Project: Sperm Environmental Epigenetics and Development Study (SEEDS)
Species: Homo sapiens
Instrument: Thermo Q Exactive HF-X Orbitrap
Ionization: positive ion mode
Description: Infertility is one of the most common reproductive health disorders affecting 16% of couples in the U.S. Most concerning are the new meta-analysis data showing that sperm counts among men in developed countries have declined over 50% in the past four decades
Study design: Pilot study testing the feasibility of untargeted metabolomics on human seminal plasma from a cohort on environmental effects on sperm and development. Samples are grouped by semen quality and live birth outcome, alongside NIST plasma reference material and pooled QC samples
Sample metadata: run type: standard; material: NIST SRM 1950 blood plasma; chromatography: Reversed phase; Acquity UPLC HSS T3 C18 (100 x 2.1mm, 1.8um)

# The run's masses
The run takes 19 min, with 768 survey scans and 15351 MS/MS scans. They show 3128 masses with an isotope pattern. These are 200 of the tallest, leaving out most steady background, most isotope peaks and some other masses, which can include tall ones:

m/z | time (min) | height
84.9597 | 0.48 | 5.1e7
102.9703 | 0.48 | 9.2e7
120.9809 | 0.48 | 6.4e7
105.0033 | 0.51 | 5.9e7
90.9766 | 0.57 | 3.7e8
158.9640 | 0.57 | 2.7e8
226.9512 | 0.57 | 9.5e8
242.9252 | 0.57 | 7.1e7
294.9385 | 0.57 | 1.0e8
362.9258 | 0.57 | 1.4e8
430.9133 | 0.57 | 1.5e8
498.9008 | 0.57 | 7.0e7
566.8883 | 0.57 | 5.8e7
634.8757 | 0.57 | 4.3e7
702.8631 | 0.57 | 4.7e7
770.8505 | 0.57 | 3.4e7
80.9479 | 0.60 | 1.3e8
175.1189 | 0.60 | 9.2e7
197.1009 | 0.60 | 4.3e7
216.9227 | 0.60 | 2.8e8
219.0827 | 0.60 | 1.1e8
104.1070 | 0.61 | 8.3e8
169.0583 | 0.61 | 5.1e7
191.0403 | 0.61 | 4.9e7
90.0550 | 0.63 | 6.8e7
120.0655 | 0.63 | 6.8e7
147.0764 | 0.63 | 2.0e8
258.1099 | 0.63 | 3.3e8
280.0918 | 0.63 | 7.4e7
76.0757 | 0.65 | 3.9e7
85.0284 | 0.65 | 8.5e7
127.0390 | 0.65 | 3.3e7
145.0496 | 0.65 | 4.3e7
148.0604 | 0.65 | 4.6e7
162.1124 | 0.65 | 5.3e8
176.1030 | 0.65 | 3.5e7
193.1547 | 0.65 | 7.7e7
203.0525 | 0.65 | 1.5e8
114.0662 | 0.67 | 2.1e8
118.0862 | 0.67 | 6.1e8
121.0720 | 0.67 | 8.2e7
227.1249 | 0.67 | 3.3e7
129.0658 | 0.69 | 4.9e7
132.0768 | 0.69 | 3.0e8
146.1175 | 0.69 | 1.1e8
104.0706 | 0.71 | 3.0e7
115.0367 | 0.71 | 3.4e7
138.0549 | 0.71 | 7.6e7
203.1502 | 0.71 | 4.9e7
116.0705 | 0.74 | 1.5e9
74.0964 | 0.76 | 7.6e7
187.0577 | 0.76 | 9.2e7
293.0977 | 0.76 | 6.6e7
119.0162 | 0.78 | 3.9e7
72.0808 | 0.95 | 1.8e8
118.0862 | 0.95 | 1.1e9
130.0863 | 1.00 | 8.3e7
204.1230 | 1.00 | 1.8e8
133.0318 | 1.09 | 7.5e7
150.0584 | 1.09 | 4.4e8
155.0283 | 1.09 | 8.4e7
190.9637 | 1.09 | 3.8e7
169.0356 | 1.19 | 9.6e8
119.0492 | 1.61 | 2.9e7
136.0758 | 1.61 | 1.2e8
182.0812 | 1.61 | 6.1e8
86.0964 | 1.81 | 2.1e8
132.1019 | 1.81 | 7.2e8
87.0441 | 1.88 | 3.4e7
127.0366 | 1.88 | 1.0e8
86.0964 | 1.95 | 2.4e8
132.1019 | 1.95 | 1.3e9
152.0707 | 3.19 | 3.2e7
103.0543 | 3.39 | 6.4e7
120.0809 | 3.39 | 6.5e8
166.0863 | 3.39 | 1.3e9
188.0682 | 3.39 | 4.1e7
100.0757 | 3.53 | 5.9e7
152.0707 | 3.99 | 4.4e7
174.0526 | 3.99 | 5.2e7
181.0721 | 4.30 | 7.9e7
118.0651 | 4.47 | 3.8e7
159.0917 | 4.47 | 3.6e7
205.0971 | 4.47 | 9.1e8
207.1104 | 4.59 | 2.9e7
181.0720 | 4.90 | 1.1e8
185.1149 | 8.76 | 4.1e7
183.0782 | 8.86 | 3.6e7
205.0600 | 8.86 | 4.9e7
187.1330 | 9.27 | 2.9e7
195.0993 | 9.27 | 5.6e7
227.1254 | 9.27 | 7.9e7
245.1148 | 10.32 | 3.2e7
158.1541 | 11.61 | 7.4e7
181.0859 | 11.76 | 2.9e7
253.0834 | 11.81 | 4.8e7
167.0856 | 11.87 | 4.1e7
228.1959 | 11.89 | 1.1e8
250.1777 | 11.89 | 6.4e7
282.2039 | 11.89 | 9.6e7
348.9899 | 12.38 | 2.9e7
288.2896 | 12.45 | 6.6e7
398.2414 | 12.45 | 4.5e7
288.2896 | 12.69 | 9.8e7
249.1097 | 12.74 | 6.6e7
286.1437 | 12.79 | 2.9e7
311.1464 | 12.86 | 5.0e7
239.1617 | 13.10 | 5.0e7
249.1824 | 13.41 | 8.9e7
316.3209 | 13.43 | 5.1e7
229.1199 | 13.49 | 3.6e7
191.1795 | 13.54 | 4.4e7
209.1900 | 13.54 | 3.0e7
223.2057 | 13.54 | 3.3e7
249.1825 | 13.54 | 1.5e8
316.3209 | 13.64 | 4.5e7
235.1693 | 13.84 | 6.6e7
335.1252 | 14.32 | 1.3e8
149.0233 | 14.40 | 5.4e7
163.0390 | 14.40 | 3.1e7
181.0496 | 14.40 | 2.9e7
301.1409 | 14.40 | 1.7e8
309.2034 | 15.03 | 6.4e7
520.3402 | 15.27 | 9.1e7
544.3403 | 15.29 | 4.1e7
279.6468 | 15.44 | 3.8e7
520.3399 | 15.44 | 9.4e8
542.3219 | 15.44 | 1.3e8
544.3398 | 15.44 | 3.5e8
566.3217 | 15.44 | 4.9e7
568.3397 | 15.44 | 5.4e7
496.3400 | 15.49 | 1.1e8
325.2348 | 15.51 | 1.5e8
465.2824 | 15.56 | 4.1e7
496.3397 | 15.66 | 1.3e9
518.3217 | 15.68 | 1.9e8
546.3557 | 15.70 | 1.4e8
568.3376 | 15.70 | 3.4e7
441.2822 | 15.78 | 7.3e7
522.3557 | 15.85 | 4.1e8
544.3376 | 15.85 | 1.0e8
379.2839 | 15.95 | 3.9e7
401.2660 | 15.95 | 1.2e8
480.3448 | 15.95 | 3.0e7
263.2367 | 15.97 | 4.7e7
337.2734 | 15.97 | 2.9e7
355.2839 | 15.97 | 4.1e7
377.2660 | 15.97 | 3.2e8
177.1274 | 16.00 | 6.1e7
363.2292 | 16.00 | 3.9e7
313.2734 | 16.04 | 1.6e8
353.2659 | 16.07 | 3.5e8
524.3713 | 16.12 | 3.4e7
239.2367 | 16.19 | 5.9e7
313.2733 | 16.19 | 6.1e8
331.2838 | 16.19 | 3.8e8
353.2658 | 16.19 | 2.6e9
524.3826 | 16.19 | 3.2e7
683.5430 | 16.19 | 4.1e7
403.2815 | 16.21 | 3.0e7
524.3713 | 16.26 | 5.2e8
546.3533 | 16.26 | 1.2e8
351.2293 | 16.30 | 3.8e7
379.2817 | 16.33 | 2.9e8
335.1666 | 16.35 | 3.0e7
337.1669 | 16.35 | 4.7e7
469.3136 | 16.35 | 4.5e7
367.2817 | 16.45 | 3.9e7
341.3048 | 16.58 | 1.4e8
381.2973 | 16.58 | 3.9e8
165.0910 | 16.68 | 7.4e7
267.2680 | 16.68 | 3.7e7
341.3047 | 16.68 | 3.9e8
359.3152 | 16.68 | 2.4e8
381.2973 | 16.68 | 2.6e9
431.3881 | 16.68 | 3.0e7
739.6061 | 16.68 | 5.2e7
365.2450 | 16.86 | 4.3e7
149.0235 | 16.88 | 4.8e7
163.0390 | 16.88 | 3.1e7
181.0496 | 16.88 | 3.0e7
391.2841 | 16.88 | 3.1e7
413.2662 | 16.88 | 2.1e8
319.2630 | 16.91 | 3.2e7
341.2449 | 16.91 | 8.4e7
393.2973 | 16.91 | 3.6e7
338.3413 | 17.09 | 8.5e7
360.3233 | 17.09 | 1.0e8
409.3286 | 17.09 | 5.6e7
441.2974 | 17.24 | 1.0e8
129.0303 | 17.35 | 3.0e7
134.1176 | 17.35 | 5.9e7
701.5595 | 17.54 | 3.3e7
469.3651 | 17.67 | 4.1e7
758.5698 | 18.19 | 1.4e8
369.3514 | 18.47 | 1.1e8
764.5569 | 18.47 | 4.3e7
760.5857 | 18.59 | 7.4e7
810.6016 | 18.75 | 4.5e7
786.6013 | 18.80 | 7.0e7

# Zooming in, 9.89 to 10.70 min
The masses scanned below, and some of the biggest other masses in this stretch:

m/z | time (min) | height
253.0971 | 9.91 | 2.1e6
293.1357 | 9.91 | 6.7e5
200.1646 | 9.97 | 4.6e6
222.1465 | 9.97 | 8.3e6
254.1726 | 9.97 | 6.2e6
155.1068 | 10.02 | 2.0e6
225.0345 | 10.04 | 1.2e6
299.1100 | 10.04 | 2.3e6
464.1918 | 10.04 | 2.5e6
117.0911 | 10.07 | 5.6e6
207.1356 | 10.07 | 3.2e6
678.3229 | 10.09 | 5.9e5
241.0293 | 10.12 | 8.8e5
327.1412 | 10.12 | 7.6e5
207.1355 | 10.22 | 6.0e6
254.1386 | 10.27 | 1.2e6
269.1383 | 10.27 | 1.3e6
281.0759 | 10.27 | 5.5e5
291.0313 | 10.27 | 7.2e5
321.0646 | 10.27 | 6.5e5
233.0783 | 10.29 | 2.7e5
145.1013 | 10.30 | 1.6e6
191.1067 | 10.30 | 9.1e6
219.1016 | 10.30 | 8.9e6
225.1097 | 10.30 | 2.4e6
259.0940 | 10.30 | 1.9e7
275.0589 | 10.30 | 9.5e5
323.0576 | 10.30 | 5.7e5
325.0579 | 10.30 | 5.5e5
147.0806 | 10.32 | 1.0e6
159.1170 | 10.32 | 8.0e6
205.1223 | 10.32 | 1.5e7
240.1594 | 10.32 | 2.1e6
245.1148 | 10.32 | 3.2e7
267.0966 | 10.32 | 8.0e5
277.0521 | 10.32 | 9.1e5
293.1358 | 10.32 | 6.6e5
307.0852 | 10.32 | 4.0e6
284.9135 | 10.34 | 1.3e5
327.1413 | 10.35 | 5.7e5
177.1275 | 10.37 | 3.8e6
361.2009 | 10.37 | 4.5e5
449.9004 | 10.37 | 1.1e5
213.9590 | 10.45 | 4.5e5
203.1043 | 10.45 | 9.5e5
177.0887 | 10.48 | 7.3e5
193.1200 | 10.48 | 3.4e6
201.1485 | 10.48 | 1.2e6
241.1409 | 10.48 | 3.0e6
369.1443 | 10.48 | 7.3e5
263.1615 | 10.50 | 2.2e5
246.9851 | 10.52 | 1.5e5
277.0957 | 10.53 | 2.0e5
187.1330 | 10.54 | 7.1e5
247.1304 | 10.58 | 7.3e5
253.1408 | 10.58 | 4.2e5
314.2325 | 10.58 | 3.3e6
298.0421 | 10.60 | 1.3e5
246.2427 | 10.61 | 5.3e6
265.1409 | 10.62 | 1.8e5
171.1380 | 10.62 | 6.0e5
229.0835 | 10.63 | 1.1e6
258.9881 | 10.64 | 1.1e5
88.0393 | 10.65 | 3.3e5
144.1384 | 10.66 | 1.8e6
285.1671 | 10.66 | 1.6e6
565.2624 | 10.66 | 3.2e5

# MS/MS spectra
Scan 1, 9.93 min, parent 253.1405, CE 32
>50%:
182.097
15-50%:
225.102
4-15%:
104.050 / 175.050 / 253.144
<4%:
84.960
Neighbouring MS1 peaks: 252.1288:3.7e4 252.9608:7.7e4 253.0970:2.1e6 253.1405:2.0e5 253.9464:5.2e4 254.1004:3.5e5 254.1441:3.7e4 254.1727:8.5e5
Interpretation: Reads as inorganic or metal-containing ion. This scan alone may not settle the call. (p = 0.78) The spectrum may be mixed.

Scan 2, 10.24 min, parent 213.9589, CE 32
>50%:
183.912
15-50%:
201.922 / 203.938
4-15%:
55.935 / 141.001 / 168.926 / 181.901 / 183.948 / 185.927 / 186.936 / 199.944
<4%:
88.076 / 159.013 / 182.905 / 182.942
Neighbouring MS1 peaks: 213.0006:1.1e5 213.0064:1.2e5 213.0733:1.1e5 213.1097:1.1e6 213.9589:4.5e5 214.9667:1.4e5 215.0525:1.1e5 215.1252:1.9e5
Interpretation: Reads as inorganic or metal-containing ion. (p = 0.80)

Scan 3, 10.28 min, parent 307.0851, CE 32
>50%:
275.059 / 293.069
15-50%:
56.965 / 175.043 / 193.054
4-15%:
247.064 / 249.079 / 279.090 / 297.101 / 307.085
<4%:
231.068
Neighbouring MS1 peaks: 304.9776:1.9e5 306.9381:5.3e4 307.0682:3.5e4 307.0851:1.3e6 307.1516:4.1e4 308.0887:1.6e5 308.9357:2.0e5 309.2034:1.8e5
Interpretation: Likely calcium adduct ion: CaC14H19O5+. (p = 0.78)

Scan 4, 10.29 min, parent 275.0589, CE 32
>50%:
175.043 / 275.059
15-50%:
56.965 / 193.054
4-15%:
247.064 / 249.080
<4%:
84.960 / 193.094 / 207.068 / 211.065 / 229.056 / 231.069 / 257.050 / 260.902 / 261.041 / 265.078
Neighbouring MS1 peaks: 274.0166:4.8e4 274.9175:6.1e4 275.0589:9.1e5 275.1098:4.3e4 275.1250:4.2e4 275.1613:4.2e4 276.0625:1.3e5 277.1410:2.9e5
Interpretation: Likely calcium adduct ion: CaC13H15O4+. (p = 0.83)

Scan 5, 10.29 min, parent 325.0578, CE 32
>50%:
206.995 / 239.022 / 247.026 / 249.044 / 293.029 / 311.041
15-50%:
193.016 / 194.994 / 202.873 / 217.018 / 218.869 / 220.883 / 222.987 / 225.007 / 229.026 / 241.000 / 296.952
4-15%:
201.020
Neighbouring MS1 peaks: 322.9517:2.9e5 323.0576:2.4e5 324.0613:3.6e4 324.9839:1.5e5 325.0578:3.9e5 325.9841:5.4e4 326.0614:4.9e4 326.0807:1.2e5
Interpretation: Losses from the precursor: C5H8O4 to 193.016. No formula scored well. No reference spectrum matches.

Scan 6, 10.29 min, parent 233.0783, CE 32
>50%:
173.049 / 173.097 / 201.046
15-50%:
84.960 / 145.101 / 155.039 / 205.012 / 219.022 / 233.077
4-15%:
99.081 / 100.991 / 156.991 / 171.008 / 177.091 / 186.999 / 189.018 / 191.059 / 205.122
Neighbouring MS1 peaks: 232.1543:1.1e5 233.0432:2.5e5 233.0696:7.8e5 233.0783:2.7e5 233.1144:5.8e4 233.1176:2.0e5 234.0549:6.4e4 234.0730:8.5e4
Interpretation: Tentative composition C11H14NaO4+. This spectrum alone may not be enough to confirm it. Some main peaks are unassigned, so the spectrum may be mixed. The spectrum may be mixed.

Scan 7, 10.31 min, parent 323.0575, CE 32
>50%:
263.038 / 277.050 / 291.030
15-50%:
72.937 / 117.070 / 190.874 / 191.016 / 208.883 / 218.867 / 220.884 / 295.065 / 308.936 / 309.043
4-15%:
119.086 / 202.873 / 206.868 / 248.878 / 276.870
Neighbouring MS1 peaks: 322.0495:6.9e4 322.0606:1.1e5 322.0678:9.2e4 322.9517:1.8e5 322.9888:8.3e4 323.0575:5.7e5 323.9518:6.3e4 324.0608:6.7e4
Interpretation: Losses from the precursor: C5H8O4 to 191.016. By mass alone: 119.086 C9H11+, 117.070 C9H9+. No formula scored well. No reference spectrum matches.

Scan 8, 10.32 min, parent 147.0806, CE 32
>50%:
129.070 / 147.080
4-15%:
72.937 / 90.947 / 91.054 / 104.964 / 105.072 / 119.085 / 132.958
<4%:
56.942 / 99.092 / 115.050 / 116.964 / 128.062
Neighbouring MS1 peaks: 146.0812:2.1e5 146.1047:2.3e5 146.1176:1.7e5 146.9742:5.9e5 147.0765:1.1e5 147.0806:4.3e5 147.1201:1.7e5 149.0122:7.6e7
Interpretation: Likely formula C10H10O ([M+H]+, ion C10H11O+). (p = 0.96).
Peak formulas, by exact mass: 91.054 C7H7+ loss of C3H4O; 119.085 C9H11+ loss of CO; 129.070 C10H9+ loss of H2O; 147.080 precursor

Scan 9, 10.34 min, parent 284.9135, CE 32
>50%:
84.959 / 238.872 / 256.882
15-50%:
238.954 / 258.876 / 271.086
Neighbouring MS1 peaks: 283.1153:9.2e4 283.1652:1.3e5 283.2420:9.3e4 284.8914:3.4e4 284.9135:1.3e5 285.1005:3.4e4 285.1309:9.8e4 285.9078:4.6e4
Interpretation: Reads as inorganic or metal-containing ion. (p = 0.80) The spectrum may be mixed.

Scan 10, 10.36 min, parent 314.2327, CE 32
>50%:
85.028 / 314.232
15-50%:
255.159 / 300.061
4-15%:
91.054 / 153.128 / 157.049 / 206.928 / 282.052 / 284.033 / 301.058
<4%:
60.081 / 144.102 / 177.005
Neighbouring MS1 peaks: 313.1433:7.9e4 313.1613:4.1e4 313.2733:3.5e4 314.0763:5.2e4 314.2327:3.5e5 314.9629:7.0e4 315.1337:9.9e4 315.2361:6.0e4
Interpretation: Level 3: CAR 10:1 | C17H31NO4 | [M+H]+.
Peak formulas, by exact mass: 85.028 C4H5O2+; 91.054 C7H7+; 153.128 C10H17O+; 157.049 C7H9O4+; 255.159 C14H23O4+ loss of C3H9N; 314.232 precursor

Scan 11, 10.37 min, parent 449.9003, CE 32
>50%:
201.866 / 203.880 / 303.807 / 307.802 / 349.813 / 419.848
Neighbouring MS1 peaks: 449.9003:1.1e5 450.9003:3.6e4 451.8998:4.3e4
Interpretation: Reads as inorganic or metal-containing ion. (p = 0.80)

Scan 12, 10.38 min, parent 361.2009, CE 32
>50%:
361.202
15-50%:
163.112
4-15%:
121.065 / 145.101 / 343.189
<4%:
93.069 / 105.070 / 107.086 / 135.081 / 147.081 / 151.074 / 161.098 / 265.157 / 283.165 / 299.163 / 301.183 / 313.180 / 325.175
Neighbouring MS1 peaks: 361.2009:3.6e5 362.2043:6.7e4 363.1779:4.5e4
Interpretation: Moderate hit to Cortisone, CC12CCC(=O)C=C1CCC1C2C(=O)CC2(C)C1CCC2(O)C(=O)CO; C21H28O5 as [M+H]+. The formula is firmer than the structure.
Peak formulas, by exact mass: 93.069 C7H9+; 105.070 C8H9+; 107.086 C8H11+; 121.065 C8H9O+; 135.081 C9H11O+; 145.101 C11H13+; 147.081 C10H11O+; 163.112 C11H15O+; 313.180 C20H25O3+ loss of CH4O2; 361.202 precursor

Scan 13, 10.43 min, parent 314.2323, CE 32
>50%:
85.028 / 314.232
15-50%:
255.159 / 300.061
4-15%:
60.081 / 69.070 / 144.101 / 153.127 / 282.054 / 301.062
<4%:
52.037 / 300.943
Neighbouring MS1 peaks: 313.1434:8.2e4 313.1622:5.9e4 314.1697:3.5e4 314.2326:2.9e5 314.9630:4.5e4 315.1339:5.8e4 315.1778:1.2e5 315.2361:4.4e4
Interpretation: Fragments are those of a acylcarnitine. Mass fits CAR 10:1, C17H31NO4, as [M+H]+. Double-bond position and branching are not determined.
Peak formulas, by exact mass: 60.081 C3H10N+; 69.070 C5H9+; 85.028 C4H5O2+; 144.101 C7H14NO2+; 153.127 C10H17O+; 255.159 C14H23O4+ loss of C3H9N; 314.232 precursor

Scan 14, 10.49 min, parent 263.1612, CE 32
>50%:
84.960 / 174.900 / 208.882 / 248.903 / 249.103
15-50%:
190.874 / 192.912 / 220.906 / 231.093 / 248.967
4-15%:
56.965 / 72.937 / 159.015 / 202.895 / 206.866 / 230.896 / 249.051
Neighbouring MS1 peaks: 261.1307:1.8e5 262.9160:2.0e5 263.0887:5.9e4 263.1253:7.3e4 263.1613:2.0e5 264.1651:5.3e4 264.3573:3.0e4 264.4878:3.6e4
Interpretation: Reads as inorganic or metal-containing ion. (p = 0.80) The spectrum may be mixed.

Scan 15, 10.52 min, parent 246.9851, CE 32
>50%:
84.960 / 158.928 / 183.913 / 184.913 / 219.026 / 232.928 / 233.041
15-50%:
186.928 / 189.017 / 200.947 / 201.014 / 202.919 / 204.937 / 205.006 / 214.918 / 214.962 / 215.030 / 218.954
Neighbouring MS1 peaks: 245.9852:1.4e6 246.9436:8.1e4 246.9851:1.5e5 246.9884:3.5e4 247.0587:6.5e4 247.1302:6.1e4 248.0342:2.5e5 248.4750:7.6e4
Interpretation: Reads as inorganic or metal-containing ion. (p = 0.80) The spectrum may be mixed.

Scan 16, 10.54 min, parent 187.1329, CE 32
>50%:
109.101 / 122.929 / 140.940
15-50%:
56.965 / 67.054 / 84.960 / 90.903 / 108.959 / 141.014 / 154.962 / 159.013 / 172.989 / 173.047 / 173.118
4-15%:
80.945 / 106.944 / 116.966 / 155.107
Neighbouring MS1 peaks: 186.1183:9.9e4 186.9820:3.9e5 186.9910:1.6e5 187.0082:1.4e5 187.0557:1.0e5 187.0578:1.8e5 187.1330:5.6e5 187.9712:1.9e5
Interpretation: Tentative composition C10H19O3+. Another ion of the same compound would help confirm this. Some main peaks are unassigned, so the spectrum may be mixed. The spectrum may be mixed.

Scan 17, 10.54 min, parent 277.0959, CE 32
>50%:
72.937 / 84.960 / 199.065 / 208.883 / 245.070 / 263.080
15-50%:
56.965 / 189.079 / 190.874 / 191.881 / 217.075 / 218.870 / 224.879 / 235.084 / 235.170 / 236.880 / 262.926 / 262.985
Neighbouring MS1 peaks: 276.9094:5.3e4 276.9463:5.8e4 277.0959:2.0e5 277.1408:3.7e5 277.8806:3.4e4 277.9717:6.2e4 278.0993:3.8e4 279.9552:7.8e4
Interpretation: Losses from the precursor: CH4O to 245.070, C2H4O2 to 217.075. No formula scored well. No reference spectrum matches. The spectrum may be mixed.

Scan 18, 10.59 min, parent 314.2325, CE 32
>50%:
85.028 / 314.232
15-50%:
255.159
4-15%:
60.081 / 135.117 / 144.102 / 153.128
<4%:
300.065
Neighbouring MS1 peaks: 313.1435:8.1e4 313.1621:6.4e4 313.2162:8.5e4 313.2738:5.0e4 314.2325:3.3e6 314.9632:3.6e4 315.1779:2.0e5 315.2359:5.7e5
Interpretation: Lipid CAR 10:1 (C17H32NO4, [M]+), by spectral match. Double-bond position and branching are not determined. (acylcarnitine).
Peak formulas, by exact mass: 60.081 C3H10N+; 85.028 C4H5O2+; 135.117 C10H15+; 153.128 C10H17O+; 255.159 C14H23O4+ loss of C3H9N; 314.232 precursor

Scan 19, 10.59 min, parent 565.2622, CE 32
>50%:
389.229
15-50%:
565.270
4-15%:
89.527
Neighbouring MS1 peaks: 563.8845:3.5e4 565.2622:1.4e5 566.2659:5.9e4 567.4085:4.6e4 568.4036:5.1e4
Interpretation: Tentative composition C27H42NaO11+. This scan alone may not settle the call. (p = 0.89).
Peak formulas, by exact mass: 389.229 C21H34NaO5+
Candidates for C27H42O11 [M+Na]+, with the chance of each: CC12CCC(O)CC1CCC1C2C(O)CC2(C)C1CCC2(O)C(=O)COC1OC(C(=O)O)C(O)C(O)C1O 0.29; something else 0.71

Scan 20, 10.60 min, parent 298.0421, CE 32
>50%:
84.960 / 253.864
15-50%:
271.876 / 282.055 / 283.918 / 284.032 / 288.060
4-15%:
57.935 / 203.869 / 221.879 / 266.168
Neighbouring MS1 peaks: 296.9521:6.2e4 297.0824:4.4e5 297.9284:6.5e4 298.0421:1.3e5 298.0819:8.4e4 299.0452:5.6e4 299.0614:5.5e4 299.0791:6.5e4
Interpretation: Reads as inorganic or metal-containing ion. (p = 0.80) The spectrum may be mixed.

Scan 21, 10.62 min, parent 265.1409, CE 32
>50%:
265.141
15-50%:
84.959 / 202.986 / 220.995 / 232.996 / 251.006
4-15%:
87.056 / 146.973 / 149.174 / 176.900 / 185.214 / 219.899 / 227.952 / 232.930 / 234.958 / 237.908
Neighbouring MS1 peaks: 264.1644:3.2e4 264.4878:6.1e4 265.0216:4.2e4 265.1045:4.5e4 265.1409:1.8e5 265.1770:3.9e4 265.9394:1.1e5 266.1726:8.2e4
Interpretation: Tentative composition C13H22NaO4+. Another ion of the same compound would help confirm this. Some main peaks are unassigned, so the spectrum may be mixed. The spectrum may be mixed.

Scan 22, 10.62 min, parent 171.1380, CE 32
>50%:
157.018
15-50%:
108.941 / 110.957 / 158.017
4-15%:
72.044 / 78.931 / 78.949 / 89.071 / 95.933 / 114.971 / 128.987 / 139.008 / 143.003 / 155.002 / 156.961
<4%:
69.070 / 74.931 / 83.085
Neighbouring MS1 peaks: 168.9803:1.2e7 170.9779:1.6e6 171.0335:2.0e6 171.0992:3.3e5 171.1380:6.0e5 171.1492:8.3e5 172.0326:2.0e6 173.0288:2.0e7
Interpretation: Tentative composition C10H19O2+. This spectrum alone may not be enough to confirm it. Some main peaks are unassigned, so the spectrum may be mixed. The spectrum may be mixed.

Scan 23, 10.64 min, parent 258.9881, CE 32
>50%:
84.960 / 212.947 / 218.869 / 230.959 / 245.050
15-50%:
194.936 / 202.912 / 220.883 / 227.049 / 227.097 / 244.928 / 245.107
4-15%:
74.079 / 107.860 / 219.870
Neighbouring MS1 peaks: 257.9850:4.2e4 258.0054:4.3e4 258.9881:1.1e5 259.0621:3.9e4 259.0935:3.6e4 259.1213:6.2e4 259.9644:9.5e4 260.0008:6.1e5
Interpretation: Reads as inorganic or metal-containing ion. (p = 0.80) The spectrum may be mixed.

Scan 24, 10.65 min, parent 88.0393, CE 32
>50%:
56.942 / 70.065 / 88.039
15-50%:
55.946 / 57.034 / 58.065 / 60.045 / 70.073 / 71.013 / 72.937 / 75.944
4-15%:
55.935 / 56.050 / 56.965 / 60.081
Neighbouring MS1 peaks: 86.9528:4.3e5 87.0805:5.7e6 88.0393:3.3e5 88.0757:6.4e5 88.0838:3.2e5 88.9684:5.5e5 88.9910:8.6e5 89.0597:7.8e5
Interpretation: Likely formula C3H5NO2 ([M+H]+, ion C3H6NO2+). The spectrum may be mixed.

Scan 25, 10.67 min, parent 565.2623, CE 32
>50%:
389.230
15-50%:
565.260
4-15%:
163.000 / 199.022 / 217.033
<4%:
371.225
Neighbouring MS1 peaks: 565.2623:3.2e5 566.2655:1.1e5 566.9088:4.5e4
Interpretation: Likely formula C27H42O11 ([M+Na]+, ion C27H42NaO11+). (p = 0.98). Class: Steroids and steroid derivatives.
Peak formulas, by exact mass: 163.000 C6H4NaO4+; 199.022 C6H8NaO6+; 217.033 C6H10NaO7+; 389.230 C21H34NaO5+; 565.260 precursor
Candidates for C27H42O11 [M+Na]+, with the chance of each: Cortolone-3-glucuronide, CC12CC(OC3OC(C(=O)O)C(O)C(O)C3O)CCC1CCC1C2C(=O)CC2(C)C1CCC2(O)C(O)CO 0.45; CC12CCC(O)CC1CCC1C2C(O)CC2(C)C1CCC2(O)C(=O)COC1OC(C(=O)O)C(O)C(O)C1O 0.15; CC12CCC(OC3OC(C(=O)O)C(O)C(O)C3O)CC1CCC1C2C(O)CC2(C)C1CCC2(O)C(=O)CO 0.12; CC(=O)C1CCC2C3CCC4CC(O)(OC5OC(C(=O)O)C(O)C(O)C5O)C(O)(O)CC4(C)C3CCC12C 0.03; something else 0.25

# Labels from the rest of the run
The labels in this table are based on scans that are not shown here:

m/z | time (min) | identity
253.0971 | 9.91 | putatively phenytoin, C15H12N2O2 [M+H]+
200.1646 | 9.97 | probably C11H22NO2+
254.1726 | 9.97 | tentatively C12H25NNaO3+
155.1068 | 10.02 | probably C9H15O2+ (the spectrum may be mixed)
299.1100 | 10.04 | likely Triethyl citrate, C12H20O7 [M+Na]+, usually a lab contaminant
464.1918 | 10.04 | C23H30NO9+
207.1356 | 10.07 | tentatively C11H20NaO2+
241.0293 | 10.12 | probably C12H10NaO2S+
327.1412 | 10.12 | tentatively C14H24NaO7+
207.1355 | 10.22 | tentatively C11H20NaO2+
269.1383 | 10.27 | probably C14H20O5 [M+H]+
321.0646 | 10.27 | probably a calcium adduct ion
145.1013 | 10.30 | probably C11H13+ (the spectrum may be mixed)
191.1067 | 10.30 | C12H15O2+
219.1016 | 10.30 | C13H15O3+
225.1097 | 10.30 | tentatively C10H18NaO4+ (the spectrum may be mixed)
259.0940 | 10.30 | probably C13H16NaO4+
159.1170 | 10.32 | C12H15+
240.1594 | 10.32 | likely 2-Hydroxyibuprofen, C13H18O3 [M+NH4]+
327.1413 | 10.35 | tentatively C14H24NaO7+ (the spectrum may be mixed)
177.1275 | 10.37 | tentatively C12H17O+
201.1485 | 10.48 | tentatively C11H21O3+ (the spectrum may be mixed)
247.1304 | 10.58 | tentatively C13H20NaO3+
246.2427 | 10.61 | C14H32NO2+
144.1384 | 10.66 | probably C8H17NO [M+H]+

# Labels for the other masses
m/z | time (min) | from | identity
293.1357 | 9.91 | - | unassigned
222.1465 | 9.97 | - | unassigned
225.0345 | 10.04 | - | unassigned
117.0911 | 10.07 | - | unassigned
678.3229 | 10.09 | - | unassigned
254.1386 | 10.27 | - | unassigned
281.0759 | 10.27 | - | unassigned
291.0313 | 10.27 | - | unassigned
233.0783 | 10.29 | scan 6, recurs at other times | tentatively C11H14NaO4+ (the spectrum may be mixed) (perhaps background, or a peak's tail)
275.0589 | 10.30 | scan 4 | probably a calcium adduct ion
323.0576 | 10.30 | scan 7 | unassigned
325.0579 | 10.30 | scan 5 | unassigned
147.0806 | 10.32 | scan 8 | probably C10H10O [M+H]+
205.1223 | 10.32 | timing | probably [M+H-H2O]+ of the molecule that gives 240.1594 (likely 2-Hydroxyibuprofen)
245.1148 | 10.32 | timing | probably [M+Na]+ of the molecule that gives 240.1594 (likely 2-Hydroxyibuprofen)
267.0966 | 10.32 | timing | probably [M+2Na-H]+ of the molecule that gives 240.1594 (likely 2-Hydroxyibuprofen)
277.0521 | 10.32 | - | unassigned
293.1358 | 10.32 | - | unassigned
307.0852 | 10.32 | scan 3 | probably a calcium adduct ion
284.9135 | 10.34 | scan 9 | probably an inorganic or metal-containing ion
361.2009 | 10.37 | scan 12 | tentatively Cortisone or an isomer, C21H28O5 [M+H]+
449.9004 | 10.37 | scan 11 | probably an inorganic or metal-containing ion
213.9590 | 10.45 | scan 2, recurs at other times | probably an inorganic or metal-containing ion (perhaps background, or a peak's tail)
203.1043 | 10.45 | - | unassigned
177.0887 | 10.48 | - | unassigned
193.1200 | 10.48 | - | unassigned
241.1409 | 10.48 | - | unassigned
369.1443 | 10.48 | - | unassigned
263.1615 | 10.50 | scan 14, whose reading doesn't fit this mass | unassigned
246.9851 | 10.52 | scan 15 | probably an inorganic or metal-containing ion
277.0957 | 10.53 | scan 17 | unassigned
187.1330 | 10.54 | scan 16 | tentatively C10H19O3+ (the spectrum may be mixed)
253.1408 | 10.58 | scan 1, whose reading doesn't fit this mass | unassigned
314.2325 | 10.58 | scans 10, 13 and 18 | CAR 10:1, C17H31NO4 [M+H]+
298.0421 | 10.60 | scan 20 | probably an inorganic or metal-containing ion
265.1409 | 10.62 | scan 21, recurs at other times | tentatively C13H22NaO4+ (the spectrum may be mixed) (perhaps background, or a peak's tail)
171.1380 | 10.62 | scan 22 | tentatively C10H19O2+ (the spectrum may be mixed)
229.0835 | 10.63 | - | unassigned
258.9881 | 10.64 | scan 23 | probably an inorganic or metal-containing ion
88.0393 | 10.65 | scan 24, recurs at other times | probably C3H5NO2 [M+H]+ (the spectrum may be mixed) (perhaps background, or a peak's tail)
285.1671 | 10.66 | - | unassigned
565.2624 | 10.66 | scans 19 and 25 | probably C27H42O11 [M+Na]+

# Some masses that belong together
- At 10.32 min, 4 masses probably come from one molecule, likely 2-Hydroxyibuprofen (C13H18O3): 240.1594 [M+NH4]+, 245.1148 [M+Na]+, 205.1223 [M+H-H2O]+ and 267.0966 [M+2Na-H]+.